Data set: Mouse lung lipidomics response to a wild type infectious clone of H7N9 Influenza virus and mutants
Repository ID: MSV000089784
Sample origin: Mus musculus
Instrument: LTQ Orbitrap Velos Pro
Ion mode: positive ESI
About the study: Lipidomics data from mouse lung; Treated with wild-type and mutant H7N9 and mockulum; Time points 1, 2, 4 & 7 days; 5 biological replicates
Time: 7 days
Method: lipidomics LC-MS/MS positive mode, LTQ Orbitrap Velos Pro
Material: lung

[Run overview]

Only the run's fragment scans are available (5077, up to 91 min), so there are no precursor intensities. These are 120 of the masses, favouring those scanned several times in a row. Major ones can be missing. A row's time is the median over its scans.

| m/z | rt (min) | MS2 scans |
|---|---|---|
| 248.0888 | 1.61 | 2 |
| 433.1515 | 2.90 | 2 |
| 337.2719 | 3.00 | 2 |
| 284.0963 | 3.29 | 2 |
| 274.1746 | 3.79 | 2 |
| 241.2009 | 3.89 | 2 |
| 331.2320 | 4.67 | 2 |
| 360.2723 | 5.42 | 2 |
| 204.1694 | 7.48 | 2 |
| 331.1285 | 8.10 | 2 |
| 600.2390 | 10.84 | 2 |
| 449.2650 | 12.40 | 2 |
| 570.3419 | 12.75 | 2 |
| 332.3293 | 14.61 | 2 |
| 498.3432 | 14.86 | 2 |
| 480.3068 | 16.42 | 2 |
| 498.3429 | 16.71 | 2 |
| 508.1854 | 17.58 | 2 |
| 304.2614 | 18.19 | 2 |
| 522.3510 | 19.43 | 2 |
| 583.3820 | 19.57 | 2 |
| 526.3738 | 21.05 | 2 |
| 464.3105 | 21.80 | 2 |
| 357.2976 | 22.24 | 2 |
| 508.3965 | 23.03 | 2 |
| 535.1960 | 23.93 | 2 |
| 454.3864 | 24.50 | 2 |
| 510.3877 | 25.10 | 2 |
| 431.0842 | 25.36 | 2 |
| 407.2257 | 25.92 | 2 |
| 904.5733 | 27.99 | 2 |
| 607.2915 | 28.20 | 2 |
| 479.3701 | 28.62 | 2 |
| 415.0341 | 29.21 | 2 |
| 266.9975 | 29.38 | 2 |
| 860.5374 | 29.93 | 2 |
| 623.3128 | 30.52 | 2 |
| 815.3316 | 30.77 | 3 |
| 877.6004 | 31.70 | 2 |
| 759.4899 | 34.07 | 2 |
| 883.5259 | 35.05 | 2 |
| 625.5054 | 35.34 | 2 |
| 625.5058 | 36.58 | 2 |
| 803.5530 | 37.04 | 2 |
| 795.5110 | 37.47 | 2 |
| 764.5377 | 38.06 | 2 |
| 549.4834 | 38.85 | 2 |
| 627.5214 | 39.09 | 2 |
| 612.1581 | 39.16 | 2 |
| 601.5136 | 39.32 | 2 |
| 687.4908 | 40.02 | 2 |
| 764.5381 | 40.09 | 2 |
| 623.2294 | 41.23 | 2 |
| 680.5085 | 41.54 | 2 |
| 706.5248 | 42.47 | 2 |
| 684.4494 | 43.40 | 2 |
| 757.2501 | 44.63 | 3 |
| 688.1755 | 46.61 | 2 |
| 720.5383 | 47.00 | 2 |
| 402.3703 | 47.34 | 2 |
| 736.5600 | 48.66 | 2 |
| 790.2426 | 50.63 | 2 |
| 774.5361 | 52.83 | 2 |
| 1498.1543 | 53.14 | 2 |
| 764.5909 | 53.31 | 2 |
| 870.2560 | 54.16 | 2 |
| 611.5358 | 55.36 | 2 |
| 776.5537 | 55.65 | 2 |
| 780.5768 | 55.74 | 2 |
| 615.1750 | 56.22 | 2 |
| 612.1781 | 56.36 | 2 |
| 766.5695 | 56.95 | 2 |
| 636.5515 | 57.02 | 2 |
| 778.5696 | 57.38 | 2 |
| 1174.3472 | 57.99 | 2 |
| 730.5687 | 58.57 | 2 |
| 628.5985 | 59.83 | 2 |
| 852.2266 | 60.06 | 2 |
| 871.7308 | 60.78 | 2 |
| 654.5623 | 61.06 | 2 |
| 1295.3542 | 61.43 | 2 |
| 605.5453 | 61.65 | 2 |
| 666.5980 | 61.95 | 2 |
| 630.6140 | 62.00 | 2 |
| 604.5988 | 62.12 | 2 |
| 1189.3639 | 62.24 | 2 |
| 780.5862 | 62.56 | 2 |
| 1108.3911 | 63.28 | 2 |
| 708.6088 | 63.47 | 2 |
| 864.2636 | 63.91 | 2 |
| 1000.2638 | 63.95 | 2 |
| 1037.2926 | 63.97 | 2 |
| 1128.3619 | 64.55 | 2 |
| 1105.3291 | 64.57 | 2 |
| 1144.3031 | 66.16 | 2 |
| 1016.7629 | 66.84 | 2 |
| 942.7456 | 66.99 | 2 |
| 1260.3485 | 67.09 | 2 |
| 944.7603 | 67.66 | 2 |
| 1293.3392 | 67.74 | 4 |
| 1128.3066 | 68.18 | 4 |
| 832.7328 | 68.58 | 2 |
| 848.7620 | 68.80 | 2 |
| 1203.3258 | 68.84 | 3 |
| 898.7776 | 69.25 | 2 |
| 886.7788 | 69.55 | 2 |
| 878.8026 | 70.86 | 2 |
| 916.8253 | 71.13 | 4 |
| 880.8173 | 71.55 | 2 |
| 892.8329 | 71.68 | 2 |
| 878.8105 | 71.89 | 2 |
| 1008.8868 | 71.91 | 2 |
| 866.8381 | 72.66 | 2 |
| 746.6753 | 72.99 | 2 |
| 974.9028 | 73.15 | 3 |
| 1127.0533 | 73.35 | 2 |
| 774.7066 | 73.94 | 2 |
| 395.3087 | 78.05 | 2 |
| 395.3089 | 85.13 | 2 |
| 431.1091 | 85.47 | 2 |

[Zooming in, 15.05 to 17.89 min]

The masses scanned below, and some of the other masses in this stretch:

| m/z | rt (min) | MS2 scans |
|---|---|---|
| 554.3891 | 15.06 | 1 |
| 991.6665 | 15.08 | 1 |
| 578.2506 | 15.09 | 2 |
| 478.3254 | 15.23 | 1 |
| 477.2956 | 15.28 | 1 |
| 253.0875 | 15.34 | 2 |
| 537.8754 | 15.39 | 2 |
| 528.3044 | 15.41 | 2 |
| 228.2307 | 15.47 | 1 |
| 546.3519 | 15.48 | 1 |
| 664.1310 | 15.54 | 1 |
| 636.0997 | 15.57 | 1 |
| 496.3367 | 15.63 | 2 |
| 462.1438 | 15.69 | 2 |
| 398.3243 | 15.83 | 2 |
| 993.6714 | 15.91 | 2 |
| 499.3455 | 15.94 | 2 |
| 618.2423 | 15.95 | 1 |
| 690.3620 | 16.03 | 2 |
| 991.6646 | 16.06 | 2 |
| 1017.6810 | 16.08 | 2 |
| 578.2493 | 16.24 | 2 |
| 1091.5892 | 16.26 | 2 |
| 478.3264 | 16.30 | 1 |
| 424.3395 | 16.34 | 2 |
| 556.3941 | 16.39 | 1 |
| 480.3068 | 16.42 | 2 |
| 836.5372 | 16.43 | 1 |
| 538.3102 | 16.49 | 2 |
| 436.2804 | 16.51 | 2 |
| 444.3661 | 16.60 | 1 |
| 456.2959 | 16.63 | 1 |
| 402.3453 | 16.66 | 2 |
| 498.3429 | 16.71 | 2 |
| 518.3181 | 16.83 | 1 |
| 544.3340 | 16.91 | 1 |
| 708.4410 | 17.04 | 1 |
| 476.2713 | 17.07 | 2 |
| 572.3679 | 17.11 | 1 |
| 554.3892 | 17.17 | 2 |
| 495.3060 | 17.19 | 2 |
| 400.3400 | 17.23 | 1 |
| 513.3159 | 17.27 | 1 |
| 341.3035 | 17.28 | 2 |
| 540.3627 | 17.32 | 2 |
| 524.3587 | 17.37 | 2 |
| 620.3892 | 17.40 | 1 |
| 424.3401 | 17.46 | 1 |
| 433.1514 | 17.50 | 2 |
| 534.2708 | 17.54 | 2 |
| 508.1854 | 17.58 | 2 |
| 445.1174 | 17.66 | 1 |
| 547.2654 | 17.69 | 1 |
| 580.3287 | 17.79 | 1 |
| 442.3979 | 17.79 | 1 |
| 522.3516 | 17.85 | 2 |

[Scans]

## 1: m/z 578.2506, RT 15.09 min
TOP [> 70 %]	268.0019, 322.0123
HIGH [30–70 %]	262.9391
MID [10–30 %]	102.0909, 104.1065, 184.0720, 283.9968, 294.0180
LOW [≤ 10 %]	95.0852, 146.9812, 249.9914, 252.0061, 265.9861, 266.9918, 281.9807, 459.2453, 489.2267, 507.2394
By mass alone: 104.1065 C5H14NO+, 102.0909 C5H12NO+. Often a marker: 104.1065 (choline); isomers are possible.

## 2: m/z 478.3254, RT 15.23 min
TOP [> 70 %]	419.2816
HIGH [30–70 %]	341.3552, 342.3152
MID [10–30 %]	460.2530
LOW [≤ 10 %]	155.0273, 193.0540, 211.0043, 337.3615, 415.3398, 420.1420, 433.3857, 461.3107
Ion formula C24H49NO6P+; adduct and structure open. A better scan would help confirm this.

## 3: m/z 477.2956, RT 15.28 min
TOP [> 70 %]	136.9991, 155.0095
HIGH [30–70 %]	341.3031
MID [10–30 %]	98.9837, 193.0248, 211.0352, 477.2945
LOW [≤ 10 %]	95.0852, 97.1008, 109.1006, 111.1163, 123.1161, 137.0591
Candidate ion formulas, none certain: C24H46O7P+, score 0.12. By mass alone: 109.1006 C8H13+, 95.0852 C7H11+.

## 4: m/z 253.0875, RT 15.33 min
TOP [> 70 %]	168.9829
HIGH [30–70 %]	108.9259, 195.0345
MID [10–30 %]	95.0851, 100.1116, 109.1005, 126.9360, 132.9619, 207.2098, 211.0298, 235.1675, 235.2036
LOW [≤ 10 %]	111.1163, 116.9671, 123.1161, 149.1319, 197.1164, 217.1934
By mass alone: 149.1319 C11H17+, 123.1161 C9H15+, 111.1163 C8H15+, 109.1005 C8H13+, 95.0851 C7H11+.

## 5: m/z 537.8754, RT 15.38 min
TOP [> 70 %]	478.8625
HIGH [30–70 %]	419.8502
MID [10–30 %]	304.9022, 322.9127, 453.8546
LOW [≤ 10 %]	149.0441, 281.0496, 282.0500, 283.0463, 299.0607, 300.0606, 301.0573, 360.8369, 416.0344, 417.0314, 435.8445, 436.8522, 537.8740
Reads as inorganic or metal-containing ion.

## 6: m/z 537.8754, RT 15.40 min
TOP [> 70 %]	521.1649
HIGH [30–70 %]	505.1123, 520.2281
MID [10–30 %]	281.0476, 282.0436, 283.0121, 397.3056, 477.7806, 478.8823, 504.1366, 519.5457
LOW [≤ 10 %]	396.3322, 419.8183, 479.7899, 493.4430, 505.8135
Reads as inorganic or metal-containing ion. A better scan would help confirm this.

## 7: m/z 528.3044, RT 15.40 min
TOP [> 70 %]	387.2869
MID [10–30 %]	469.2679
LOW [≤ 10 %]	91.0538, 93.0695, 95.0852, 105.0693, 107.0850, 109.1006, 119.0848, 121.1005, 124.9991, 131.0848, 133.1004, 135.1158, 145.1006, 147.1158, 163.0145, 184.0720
Ion formula C27H47NO7P+; adduct and structure open. Likely class: Glycerophospholipids.
Peaks: 469.2679 = C25H42O6P+ (C2H5NO lost); 387.2869 = C25H39O3+; 184.0720 = C5H15NO4P+; 163.0145 = C5H8O4P+; 133.1004 = C10H13+; 131.0848 = C10H11+; 121.1005 = C9H13+; 119.0848 = C9H11+; 107.0850 = C8H11+; 105.0693 = C8H9+; 95.0852 = C7H11+; 93.0695 = C7H9+; 91.0538 = C7H7+

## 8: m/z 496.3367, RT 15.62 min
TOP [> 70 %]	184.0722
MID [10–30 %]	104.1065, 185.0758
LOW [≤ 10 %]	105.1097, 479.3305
Fragments are those of a lysophosphatidylcholine. Mass fits LPC 16:0, C24H50NO7P, as [M+H]+. Branching and the place of the chain on the backbone are not determined.
Peaks: 184.0722 = C5H15NO4P+; 104.1065 = C5H14NO+

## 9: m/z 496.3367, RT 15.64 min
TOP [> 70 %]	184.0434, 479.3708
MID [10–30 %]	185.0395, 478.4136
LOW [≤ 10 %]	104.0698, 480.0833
Ion formula probably C24H51NO7P+. Much of the strong signal is not assigned to this ion.

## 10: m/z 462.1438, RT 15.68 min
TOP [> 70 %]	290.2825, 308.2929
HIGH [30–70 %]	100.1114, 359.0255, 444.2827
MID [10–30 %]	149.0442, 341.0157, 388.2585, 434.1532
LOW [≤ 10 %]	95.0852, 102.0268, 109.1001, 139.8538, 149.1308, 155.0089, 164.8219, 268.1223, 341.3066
By mass alone: 109.1001 C8H13+, 100.1114 C6H14N+, 95.0852 C7H11+.

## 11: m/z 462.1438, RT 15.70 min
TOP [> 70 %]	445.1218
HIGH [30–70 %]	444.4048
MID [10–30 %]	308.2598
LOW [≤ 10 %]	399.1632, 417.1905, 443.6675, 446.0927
Reads as siloxane background ion. A better scan would help confirm this.

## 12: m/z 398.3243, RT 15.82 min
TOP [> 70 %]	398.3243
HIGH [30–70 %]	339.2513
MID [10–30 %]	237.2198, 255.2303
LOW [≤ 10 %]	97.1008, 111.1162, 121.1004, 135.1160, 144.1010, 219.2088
Ion formula C23H44NO4+; adduct and structure open. Likely class: Fatty Acyls.
Peaks: 398.3243 = C23H44NO4+ precursor; 339.2513 = C20H35O4+ (C3H9N lost); 255.2303 = C16H31O2+; 237.2198 = C16H29O+; 144.1010 = C7H14NO2+; 97.1008 = C7H13+

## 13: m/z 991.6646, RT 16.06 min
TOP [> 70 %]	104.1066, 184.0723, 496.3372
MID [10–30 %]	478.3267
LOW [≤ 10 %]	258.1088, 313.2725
Ion formula C48H101N2O14P2+; adduct and structure open. Likely class: Glycerophospholipids.
Peaks: 496.3372 = C24H51NO7P+; 478.3267 = C24H49NO6P+; 184.0723 = C5H15NO4P+; 104.1066 = C5H14NO+

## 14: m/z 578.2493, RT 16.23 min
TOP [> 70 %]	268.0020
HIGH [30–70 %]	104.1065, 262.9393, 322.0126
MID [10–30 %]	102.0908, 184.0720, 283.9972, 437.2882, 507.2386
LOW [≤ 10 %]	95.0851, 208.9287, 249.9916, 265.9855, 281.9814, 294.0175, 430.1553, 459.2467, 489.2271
By mass alone: 104.1065 C5H14NO+, 102.0908 C5H12NO+. Often a marker: 104.1065 (choline); isomers are possible.

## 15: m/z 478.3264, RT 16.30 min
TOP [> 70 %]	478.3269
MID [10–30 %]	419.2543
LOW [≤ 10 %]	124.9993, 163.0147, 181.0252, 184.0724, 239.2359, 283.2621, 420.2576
Ion formula C24H49NO6P+; adduct and structure open. Likely class: Glycerophospholipids.
Peaks: 478.3269 = C24H49NO6P+ precursor; 419.2543 = C21H40O6P+ (C3H9N lost); 283.2621 = C18H35O2+; 239.2359 = C16H31O+; 184.0724 = C5H15NO4P+; 181.0252 = C5H10O5P+; 163.0147 = C5H8O4P+; 124.9993 = C2H6O4P+

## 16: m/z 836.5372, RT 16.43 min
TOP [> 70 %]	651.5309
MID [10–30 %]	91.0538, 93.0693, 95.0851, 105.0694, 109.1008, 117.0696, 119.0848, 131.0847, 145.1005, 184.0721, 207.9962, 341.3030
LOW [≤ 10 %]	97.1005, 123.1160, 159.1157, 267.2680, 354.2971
Lipid: PS 40:6 (C46H78NO10P, [M+H]+). Sum composition; the individual chains are not resolved.
Peaks: 354.2971 = C21H40NO3+; 341.3030 = C21H41O3+; 267.2680 = C18H35O+; 159.1157 = C12H15+; 145.1005 = C11H13+; 131.0847 = C10H11+; 123.1160 = C9H15+; 119.0848 = C9H11+; 117.0696 = C9H9+; 109.1008 = C8H13+; 105.0694 = C8H9+; 97.1005 = C7H13+; 95.0851 = C7H11+; 93.0693 = C7H9+; 91.0538 = C7H7+

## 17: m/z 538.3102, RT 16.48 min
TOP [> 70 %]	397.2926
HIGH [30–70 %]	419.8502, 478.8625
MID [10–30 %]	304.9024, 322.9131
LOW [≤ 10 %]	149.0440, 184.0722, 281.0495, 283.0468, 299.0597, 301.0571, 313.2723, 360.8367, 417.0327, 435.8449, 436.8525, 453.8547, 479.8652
Ion formula probably C25H49NO9P+. Much of the strong signal is not assigned to this ion.

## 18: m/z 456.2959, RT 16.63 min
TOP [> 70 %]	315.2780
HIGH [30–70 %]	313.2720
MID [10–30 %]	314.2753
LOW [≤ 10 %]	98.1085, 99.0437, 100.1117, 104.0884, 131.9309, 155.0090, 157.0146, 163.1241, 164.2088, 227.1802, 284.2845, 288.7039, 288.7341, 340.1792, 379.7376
Losses from the precursor: C2H8NO4P to 315.2780. By mass alone: 100.1117 C6H14N+, 99.0437 C5H7O2+.

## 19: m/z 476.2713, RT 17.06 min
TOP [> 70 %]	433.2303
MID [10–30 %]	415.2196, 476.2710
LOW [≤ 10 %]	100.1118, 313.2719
C21H44NNaO7P+; most likely C21H44NO7P as [M+Na]+. No structure assigned. Likely class: Glycerophospholipids.
Peaks: 476.2710 = C21H44NNaO7P+ precursor; 433.2303 = C19H39NaO7P+ (C2H5N lost); 415.2196 = C19H37NaO6P+ (C2H7NO lost); 313.2719 = C19H37O3+

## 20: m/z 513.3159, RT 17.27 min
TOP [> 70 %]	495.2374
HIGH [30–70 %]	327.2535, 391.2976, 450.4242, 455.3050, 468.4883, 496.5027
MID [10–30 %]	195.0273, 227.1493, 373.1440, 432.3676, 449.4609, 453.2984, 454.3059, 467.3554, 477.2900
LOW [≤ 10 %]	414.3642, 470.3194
Ion formula probably C29H46NaO6+. Much of the strong signal is not assigned to this ion.

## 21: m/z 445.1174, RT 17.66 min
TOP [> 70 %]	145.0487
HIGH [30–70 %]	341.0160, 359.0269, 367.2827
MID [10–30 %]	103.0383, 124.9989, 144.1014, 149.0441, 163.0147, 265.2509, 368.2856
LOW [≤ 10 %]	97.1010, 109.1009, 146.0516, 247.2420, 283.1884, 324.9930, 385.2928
Reads as siloxane background ion.

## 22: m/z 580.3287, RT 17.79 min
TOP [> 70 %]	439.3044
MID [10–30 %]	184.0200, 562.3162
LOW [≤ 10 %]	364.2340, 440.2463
Formula C31H51NO5P2 ([M+H]+), rings plus double bonds: 8. No structure assigned.
Peaks: 562.3162 = C31H50NO4P2+ (H2O lost)

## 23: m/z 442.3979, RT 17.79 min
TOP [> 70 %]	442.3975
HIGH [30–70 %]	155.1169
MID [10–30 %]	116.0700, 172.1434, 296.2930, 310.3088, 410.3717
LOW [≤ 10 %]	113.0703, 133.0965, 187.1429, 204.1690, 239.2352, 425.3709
Ion C25H52N3O3+; neutral C25H51N3O3, RDBE 2; structure open.
Peaks: 442.3975 = C25H52N3O3+ precursor; 425.3709 = C25H49N2O3+ (NH3 lost); 410.3717 = C24H48N3O2+ (CH4O lost); 310.3088 = C20H40NO+; 296.2930 = C19H38NO+; 204.1690 = C9H22N3O2+; 187.1429 = C9H19N2O2+; 172.1434 = C8H18N3O+; 155.1169 = C8H15N2O+; 116.0700 = C5H10NO2+; 113.0703 = C5H9N2O+

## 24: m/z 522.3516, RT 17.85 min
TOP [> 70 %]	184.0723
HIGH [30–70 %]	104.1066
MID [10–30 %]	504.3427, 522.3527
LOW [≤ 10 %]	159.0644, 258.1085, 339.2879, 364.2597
Level 3: LPC 18:1 | C26H52NO7P | [M+H]+. The chain is known only by its carbons and double bonds.
Peaks: 522.3527 = C26H53NO7P+ precursor; 504.3427 = C26H51NO6P+ (H2O lost); 184.0723 = C5H15NO4P+; 159.0644 = C7H11O4+; 104.1066 = C5H14NO+

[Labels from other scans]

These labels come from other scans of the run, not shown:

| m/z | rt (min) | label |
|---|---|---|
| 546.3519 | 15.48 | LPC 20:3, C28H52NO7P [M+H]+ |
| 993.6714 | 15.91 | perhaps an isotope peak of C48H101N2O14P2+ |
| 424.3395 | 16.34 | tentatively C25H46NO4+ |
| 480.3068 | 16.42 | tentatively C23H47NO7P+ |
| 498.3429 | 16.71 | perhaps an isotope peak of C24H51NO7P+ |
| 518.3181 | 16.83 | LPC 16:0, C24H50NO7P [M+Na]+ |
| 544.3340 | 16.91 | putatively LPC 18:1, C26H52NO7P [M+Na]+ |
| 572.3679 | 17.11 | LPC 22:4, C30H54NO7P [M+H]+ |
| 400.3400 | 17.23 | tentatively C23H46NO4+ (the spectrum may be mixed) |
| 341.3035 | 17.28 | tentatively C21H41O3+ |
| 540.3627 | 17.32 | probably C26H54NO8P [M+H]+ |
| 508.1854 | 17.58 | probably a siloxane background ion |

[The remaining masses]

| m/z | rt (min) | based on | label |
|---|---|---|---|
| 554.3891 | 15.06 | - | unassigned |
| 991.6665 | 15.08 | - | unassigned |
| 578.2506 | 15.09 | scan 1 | unassigned |
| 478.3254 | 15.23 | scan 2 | probably C24H49NO6P+ |
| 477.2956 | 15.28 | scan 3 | unassigned |
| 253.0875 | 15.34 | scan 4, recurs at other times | unassigned (perhaps background, or a peak's tail) |
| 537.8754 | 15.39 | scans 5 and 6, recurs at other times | probably an inorganic or metal-containing ion (perhaps background, or a peak's tail) |
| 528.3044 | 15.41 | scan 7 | C27H47NO7P+ |
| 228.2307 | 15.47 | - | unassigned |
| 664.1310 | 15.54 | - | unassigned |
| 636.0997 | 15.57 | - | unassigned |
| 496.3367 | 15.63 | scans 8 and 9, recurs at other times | LPC 16:0, C24H50NO7P [M+H]+ (perhaps background, or a peak's tail) |
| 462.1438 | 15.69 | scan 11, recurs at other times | probably a siloxane background ion (perhaps background, or a peak's tail) |
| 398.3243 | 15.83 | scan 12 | C23H44NO4+ |
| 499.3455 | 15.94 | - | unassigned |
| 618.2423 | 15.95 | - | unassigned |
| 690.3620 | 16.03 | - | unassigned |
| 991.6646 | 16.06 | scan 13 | C48H101N2O14P2+ |
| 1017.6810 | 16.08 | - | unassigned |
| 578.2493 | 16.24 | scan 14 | unassigned |
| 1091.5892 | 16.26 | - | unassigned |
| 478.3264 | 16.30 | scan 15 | C24H49NO6P+ |
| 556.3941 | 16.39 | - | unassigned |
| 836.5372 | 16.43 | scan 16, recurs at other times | PS 40:6, C46H78NO10P [M+H]+ (perhaps background, or a peak's tail) |
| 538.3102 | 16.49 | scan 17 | tentatively C25H49NO9P+ (the spectrum may be mixed) |
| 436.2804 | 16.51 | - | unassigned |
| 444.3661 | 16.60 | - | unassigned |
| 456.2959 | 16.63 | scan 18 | unassigned |
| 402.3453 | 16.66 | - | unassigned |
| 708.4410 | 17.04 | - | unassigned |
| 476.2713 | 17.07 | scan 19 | probably C21H44NO7P [M+Na]+ |
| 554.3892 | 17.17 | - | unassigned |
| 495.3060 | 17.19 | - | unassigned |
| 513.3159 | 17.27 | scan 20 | tentatively C29H46NaO6+ (the spectrum may be mixed) |
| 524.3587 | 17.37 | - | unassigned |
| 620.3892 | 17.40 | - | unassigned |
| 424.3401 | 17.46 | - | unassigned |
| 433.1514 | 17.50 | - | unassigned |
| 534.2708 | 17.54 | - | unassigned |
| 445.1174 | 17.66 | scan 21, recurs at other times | probably a siloxane background ion (perhaps background, or a peak's tail) |
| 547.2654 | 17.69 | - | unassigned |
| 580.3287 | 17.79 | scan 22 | probably C31H51NO5P2 [M+H]+ |
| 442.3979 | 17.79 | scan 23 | C25H52N3O3+ |
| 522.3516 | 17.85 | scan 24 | LPC 18:1, C26H52NO7P [M+H]+ |